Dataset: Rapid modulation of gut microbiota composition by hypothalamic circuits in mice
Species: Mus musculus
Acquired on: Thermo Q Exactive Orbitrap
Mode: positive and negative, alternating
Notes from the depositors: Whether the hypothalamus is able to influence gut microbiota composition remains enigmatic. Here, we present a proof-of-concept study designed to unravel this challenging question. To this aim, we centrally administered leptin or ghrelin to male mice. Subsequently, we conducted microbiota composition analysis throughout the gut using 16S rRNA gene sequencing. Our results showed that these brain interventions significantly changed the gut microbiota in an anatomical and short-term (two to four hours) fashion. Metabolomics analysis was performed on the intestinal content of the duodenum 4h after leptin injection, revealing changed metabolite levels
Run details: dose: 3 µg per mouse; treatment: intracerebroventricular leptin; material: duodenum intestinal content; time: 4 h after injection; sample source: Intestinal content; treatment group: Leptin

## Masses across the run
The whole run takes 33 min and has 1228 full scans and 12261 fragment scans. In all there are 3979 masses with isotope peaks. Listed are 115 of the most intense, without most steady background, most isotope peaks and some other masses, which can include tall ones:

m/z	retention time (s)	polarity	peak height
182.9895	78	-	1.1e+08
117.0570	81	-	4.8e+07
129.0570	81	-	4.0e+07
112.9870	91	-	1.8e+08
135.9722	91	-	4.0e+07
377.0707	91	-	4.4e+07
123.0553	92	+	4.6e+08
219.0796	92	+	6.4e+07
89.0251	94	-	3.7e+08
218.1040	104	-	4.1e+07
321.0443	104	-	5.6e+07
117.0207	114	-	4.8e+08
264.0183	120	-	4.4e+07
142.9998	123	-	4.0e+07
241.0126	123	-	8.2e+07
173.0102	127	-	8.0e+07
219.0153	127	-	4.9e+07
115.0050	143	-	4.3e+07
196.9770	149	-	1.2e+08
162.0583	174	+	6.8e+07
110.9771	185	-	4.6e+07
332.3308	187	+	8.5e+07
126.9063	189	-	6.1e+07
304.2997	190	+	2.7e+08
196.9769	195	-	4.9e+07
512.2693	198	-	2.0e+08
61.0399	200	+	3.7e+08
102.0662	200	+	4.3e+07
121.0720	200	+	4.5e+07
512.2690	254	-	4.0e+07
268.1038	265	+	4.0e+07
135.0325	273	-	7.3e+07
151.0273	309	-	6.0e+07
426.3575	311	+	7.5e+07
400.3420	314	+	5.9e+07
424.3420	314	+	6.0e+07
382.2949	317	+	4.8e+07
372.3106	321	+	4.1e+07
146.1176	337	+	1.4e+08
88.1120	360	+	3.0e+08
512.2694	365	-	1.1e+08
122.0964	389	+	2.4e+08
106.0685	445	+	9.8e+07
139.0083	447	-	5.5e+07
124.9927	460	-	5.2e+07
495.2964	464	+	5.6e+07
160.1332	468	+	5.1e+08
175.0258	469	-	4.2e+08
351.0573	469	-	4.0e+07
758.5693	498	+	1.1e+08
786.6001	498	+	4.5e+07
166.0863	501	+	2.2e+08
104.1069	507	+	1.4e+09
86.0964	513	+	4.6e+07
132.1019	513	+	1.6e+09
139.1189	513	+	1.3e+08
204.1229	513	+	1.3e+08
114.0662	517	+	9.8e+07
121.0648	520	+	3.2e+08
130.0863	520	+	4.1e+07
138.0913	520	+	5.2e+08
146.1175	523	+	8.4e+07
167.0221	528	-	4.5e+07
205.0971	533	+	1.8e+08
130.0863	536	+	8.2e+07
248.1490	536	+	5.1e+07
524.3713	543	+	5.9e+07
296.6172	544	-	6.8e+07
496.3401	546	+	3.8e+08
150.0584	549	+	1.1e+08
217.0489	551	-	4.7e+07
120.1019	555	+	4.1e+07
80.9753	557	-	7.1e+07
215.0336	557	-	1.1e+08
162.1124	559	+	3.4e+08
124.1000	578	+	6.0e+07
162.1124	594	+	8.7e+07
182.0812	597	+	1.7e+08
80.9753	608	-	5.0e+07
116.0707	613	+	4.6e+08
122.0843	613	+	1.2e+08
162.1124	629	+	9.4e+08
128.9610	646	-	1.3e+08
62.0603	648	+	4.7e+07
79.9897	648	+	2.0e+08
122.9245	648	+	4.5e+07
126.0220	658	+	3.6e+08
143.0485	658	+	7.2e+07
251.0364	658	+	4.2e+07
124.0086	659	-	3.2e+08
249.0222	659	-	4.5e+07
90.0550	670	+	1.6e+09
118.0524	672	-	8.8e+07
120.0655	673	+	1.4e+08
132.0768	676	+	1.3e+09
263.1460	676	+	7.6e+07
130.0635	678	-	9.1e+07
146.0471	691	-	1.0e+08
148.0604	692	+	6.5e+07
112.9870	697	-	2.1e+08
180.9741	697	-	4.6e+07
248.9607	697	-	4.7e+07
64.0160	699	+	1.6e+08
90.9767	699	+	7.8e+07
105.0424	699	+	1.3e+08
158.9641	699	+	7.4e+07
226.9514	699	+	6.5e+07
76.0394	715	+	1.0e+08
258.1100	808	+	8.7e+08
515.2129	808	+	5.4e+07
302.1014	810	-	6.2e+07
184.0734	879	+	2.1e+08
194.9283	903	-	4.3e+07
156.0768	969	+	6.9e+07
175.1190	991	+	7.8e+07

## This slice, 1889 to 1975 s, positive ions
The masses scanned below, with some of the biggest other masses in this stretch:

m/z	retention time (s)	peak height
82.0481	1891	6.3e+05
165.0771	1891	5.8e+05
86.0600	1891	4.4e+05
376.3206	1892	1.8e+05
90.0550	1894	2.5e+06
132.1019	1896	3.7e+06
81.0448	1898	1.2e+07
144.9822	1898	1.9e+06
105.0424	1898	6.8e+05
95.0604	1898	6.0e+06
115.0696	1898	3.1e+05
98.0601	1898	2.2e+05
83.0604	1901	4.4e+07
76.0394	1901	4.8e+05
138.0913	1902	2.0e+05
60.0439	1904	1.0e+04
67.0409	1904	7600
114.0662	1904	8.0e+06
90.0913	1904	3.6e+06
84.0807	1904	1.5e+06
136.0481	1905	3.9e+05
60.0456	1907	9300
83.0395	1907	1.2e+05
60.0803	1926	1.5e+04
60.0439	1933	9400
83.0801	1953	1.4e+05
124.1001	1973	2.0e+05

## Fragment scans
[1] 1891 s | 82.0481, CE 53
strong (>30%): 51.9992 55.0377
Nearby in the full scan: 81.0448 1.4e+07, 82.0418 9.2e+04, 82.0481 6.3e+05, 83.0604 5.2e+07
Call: The ion is C4H5N2+. What was isolated is the M+1 isotope of that ion.

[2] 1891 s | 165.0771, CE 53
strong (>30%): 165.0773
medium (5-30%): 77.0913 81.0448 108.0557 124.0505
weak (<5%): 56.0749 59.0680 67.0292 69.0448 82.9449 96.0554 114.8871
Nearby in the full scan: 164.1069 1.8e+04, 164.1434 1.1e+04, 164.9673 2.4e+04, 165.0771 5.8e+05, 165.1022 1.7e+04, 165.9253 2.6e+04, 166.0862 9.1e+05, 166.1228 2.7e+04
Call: Ion formula probably C7H9N4O+. (p = 0.84). Likely class: Imidazopyrimidines.
Peak assignments:
  m/z 67.0292 C3H3N2+ loss of C4H6N2O
  m/z 69.0448 C3H5N2+ loss of C4H4N2O
  m/z 81.0448 C4H5N2+ loss of C3H4N2O
  m/z 96.0554 C4H6N3+ loss of C3H3NO
  m/z 108.0557 C5H6N3+ loss of C2H3NO
  m/z 124.0505 C5H6N3O+ loss of C2H3N
  m/z 165.0773 C7H9N4O+ (precursor)

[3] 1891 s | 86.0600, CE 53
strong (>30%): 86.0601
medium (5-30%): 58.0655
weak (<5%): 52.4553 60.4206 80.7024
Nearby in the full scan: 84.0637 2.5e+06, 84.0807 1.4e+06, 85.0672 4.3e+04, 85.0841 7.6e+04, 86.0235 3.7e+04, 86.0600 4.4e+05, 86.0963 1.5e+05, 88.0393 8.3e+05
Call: The ion is C4H8NO+. This scan alone may not settle the call. (p = 0.98).
Peak assignments:
  m/z 58.0655 C3H8N+ loss of CO
  m/z 86.0601 C4H8NO+ (precursor)

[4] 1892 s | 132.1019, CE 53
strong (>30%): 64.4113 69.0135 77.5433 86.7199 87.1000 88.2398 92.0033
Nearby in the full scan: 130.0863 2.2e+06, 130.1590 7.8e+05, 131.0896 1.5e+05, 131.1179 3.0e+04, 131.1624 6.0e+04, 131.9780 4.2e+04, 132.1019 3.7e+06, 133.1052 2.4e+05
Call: The ion is C6H14NO2+. Much of the strong signal is not assigned to this ion.

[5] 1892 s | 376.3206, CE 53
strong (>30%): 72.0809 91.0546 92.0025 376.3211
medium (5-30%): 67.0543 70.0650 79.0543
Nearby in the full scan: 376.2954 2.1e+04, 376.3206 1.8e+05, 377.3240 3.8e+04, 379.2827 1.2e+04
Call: Ion C24H42NO2+, likely [M+H]+ of C24H41NO2; structure open. This scan alone may not settle the call. (p = 0.87).
Peak assignments:
  m/z 67.0543 C5H7+
  m/z 70.0650 C4H8N+
  m/z 72.0809 C4H10N+
  m/z 79.0543 C6H7+
  m/z 91.0546 C7H7+
  m/z 376.3211 C24H42NO2+ (precursor)
Structure candidates for C24H41NO2 [M+H]+, most likely first:
  CCCCCC=CCC=CCC=CCC=CCCCC(=O)OCCN(C)C: 0.44
  CCCCCCC#CC1CCCC1CC=CCCCC(=O)OCCN(C)C: 0.13
  N-(4-hydroxybutyl)icosa-5,8,11,14-tetraenamide, CCCCCC=CCC=CCC=CCC=CCCCC(=O)NCCCCO: 0.06
  something else: 0.37

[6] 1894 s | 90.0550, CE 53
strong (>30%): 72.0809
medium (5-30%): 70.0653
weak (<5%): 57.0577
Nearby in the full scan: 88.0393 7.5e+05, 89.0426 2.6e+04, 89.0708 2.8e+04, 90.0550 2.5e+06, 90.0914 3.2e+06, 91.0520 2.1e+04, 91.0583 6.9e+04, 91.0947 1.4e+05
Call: The ion is C3H8NO2+. Much of the strong signal is not assigned to this ion. The spectrum may be mixed.

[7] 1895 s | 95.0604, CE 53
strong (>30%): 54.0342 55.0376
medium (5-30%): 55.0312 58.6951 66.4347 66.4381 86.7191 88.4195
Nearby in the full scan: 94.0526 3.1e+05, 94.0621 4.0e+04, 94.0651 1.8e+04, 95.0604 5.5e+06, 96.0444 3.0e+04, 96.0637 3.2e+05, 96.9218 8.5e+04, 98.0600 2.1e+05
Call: The ion is C5H7N2+. Much of the strong signal is not assigned to this ion.

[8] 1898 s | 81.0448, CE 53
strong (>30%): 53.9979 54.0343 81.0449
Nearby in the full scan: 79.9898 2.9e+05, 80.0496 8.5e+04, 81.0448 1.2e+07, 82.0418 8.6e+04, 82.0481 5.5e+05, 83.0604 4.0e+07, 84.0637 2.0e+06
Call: Ion C4H5N2+, likely [M+H]+ of C4H4N2; structure open. (p = 0.88).
Peak assignments:
  m/z 54.0343 C3H4N+ loss of HCN
  m/z 81.0449 C4H5N2+ (precursor)
Structure candidates for C4H4N2 [M+H]+, most likely first:
  Pyrimidine, c1cncnc1: 0.29
  Pyridazine, c1ccnnc1: 0.07
  Pyrazine, c1cnccn1: 0.07
  something else: 0.57

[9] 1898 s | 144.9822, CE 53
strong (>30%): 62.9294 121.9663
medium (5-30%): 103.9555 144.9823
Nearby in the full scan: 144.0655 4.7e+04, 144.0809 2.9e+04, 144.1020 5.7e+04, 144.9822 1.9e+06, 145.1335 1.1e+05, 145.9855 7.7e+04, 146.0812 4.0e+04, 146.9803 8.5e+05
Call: Reads as inorganic or metal-containing ion. (p = 0.80)

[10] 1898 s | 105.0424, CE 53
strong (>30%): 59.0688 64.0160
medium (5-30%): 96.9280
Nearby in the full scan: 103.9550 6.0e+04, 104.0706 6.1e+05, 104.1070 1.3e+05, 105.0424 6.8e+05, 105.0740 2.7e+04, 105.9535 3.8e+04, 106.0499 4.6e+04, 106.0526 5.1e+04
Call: Ion formula probably C4H6N2Na+. (p = 0.51).
Peak assignments:
  m/z 64.0160 C2H3NNa+ loss of C2H3N

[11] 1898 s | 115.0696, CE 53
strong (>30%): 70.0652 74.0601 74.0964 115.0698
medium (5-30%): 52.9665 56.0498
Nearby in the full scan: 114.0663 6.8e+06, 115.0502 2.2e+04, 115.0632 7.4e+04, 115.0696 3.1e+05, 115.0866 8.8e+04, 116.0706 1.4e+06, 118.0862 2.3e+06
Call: The ion is C4H8N3O+. What was isolated is the M+1 isotope of that ion.

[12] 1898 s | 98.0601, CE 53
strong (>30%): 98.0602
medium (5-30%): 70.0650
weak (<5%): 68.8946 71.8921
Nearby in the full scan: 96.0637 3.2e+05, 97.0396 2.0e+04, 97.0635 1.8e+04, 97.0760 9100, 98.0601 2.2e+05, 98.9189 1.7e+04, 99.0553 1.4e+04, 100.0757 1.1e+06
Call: Ion formula probably C5H8NO+. (p = 0.52).
Peak assignments:
  m/z 70.0650 C4H8N+ loss of CO
  m/z 98.0602 C5H8NO+ (precursor)
Structure candidates for C5H9NO2 [M+H-H2O]+, most likely first:
  Proline, O=C(O)C1CCCN1: 0.11
  something else: 0.89

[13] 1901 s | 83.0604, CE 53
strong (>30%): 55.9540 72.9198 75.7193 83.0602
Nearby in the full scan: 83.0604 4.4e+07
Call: The ion is C4H7N2+. This scan alone may not settle the call. Much of the strong signal is not assigned to this ion.

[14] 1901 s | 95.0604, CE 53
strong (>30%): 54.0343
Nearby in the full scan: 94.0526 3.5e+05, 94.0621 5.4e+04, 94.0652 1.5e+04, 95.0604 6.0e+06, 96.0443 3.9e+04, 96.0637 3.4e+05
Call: The ion is C5H7N2+. (p = 1.00).
Peak assignments:
  m/z 54.0343 C3H4N+ loss of C2H3N

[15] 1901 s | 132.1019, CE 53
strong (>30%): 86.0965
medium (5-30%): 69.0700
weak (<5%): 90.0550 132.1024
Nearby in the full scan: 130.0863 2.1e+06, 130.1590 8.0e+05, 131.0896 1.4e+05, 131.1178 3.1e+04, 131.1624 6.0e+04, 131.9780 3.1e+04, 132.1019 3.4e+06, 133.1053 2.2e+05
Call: [M+H]+ of C6H13NO2; a weak lead is Leucine, CC(C)CC(N)C(=O)O or something close to it. (p = 0.55). Likely class: Carboxylic acids and derivatives.
Peak assignments:
  m/z 69.0700 C5H9+ loss of CH5NO2
  m/z 86.0965 C5H12N+ loss of CH2O2
  m/z 90.0550 C3H8NO2+ loss of C3H6
  m/z 132.1024 C6H14NO2+ (precursor)
Structure candidates for C6H13NO2 [M+H]+, most likely first:
  Leucine, CC(C)CC(N)C(=O)O: 0.27
  Isoleucine, CCC(C)C(N)C(=O)O: 0.09
  something else: 0.64

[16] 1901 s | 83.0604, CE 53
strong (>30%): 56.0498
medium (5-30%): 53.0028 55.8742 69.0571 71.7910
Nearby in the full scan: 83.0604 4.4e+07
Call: Ion C4H7N2+, likely [M+H]+ of C4H6N2; structure open. (p = 0.81).
Peak assignments:
  m/z 56.0498 C3H6N+ loss of HCN
Structure candidates for C4H6N2 [M+H]+, most likely first:
  Fomepizole, Cc1cn[nH]c1: 0.37
  1-Methylimidazole, Cn1ccnc1: 0.08
  4-methylimidazole, Cc1cnc[nH]1: 0.03
  something else: 0.52

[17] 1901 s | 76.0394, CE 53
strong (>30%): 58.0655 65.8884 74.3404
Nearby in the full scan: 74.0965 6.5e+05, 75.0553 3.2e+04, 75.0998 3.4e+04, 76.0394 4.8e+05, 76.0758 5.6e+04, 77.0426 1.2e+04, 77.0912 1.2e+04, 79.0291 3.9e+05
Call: Ion formula probably C2H6NO2+. This scan alone may not settle the call. Much of the strong signal is not assigned to this ion.

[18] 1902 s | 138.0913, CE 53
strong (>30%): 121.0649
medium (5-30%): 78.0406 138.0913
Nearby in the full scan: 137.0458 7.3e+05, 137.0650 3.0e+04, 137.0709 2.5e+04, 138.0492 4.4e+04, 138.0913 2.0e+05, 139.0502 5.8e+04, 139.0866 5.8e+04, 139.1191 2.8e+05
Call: The ion is C8H12NO+. This scan alone may not settle the call. (p = 0.98).
Peak assignments:
  m/z 121.0649 C8H9O+ loss of NH3
  m/z 138.0913 C8H12NO+ (precursor)

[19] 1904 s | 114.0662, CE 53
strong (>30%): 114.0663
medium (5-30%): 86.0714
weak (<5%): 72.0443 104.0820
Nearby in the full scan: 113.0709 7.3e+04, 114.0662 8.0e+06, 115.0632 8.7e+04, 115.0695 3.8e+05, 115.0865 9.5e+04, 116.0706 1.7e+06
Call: [M+H]+ of C4H7N3O, probably Creatinine, CN1CC(=O)NC1=N. (p = 0.71).
Peak assignments:
  m/z 72.0443 C3H6NO+ loss of CH2N2
  m/z 86.0714 C3H8N3+ loss of CO
  m/z 114.0663 C4H8N3O+ (precursor)
Structure candidates, most likely first:
  Creatinine, CN1CC(=O)NC1=N as [M+H]+: 0.71
  Creatine, CN(CC(=O)O)C(=N)N as [M+H-H2O]+: 0.05
  something else: 0.24

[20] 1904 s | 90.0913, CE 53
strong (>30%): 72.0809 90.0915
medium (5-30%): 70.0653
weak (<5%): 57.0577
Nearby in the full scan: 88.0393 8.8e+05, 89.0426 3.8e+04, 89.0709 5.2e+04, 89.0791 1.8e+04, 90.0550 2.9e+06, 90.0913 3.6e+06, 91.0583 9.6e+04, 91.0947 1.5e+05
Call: [M+H]+ of C4H11NO, probably Dimethylethanolamine, CN(C)CCO. (p = 0.77). Likely class: Organonitrogen compounds.
Peak assignments:
  m/z 72.0809 C4H10N+ loss of H2O
  m/z 90.0915 C4H12NO+ (precursor)
Structure candidates for C4H11NO [M+H]+, most likely first:
  Dimethylethanolamine, CN(C)CCO: 0.77
  something else: 0.23

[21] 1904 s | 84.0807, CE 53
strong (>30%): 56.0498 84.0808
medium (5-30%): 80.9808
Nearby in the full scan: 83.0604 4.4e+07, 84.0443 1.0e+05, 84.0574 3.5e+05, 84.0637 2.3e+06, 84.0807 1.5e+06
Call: The ion is C5H10N+. This scan alone may not settle the call. (p = 0.98) The spectrum may be mixed.
Peak assignments:
  m/z 56.0498 C3H6N+ loss of C2H4
  m/z 84.0808 C5H10N+ (precursor)
Structure candidates for C5H11NO [M+H-H2O]+, most likely first:
  Isovaleramide, CC(C)CC(N)=O: 0.18
  N-Butylformamide, CCCCNC=O: 0.04
  something else: 0.78

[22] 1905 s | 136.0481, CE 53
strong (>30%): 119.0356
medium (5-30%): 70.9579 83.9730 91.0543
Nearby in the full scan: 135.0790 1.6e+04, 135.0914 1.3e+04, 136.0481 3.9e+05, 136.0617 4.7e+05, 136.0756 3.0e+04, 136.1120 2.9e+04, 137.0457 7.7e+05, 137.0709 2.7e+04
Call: The ion is C4H7N3NaO+. Another ion of the same compound would help confirm this. The spectrum may be mixed.

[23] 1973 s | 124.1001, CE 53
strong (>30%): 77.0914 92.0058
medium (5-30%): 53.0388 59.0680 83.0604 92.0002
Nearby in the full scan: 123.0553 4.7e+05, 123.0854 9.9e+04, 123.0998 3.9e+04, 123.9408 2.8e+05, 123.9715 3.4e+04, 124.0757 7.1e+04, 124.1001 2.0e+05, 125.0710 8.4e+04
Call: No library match. No confident formula. Fragments with one fitting formula: 83.0604 C4H7N2+, 53.0388 C4H5+. The spectrum may be mixed.

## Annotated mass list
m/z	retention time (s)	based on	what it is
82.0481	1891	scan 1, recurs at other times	perhaps an isotope peak of C4H5N2+ (perhaps background, or a peak's tail)
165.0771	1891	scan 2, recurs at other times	tentatively C7H9N4O+ (perhaps background, or a peak's tail)
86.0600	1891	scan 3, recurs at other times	probably C4H8NO+ (perhaps background, or a peak's tail)
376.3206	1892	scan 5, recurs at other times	probably C24H41NO2 [M+H]+ (perhaps background, or a peak's tail)
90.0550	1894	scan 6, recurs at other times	probably C3H8NO2+ (the spectrum may be mixed) (perhaps background, or a peak's tail)
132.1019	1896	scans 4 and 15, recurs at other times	tentatively Leucine or an isomer, C6H13NO2 [M+H]+ (perhaps background, or a peak's tail)
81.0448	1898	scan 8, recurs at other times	probably C4H4N2 [M+H]+ (perhaps background, or a peak's tail)
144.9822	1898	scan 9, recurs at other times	probably an inorganic or metal-containing ion (perhaps background, or a peak's tail)
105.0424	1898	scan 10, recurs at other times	tentatively C4H6N2Na+ (perhaps background, or a peak's tail)
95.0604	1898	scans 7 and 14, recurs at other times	probably C5H7N2+ (the spectrum may be mixed) (perhaps background, or a peak's tail)
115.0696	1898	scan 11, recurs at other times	perhaps an isotope peak of C4H8N3O+ (perhaps background, or a peak's tail)
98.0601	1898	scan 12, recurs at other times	tentatively C5H8NO+ (perhaps background, or a peak's tail)
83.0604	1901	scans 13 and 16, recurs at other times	probably C4H6N2 [M+H]+ (perhaps background, or a peak's tail)
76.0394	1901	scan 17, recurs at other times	tentatively C2H6NO2+ (the spectrum may be mixed) (perhaps background, or a peak's tail)
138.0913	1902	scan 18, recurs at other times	probably C8H12NO+ (perhaps background, or a peak's tail)
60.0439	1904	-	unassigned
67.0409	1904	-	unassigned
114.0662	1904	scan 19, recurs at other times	likely Creatinine, C4H7N3O [M+H]+ (perhaps background, or a peak's tail)
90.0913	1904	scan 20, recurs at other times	likely Dimethylethanolamine, C4H11NO [M+H]+ (perhaps background, or a peak's tail)
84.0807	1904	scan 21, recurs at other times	probably C5H10N+ (the spectrum may be mixed) (perhaps background, or a peak's tail)
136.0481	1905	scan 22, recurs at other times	probably C4H7N3NaO+ (the spectrum may be mixed) (perhaps background, or a peak's tail)
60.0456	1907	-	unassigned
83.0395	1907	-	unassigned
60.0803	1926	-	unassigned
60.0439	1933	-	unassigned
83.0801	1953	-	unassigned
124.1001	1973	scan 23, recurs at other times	unassigned (perhaps background, or a peak's tail)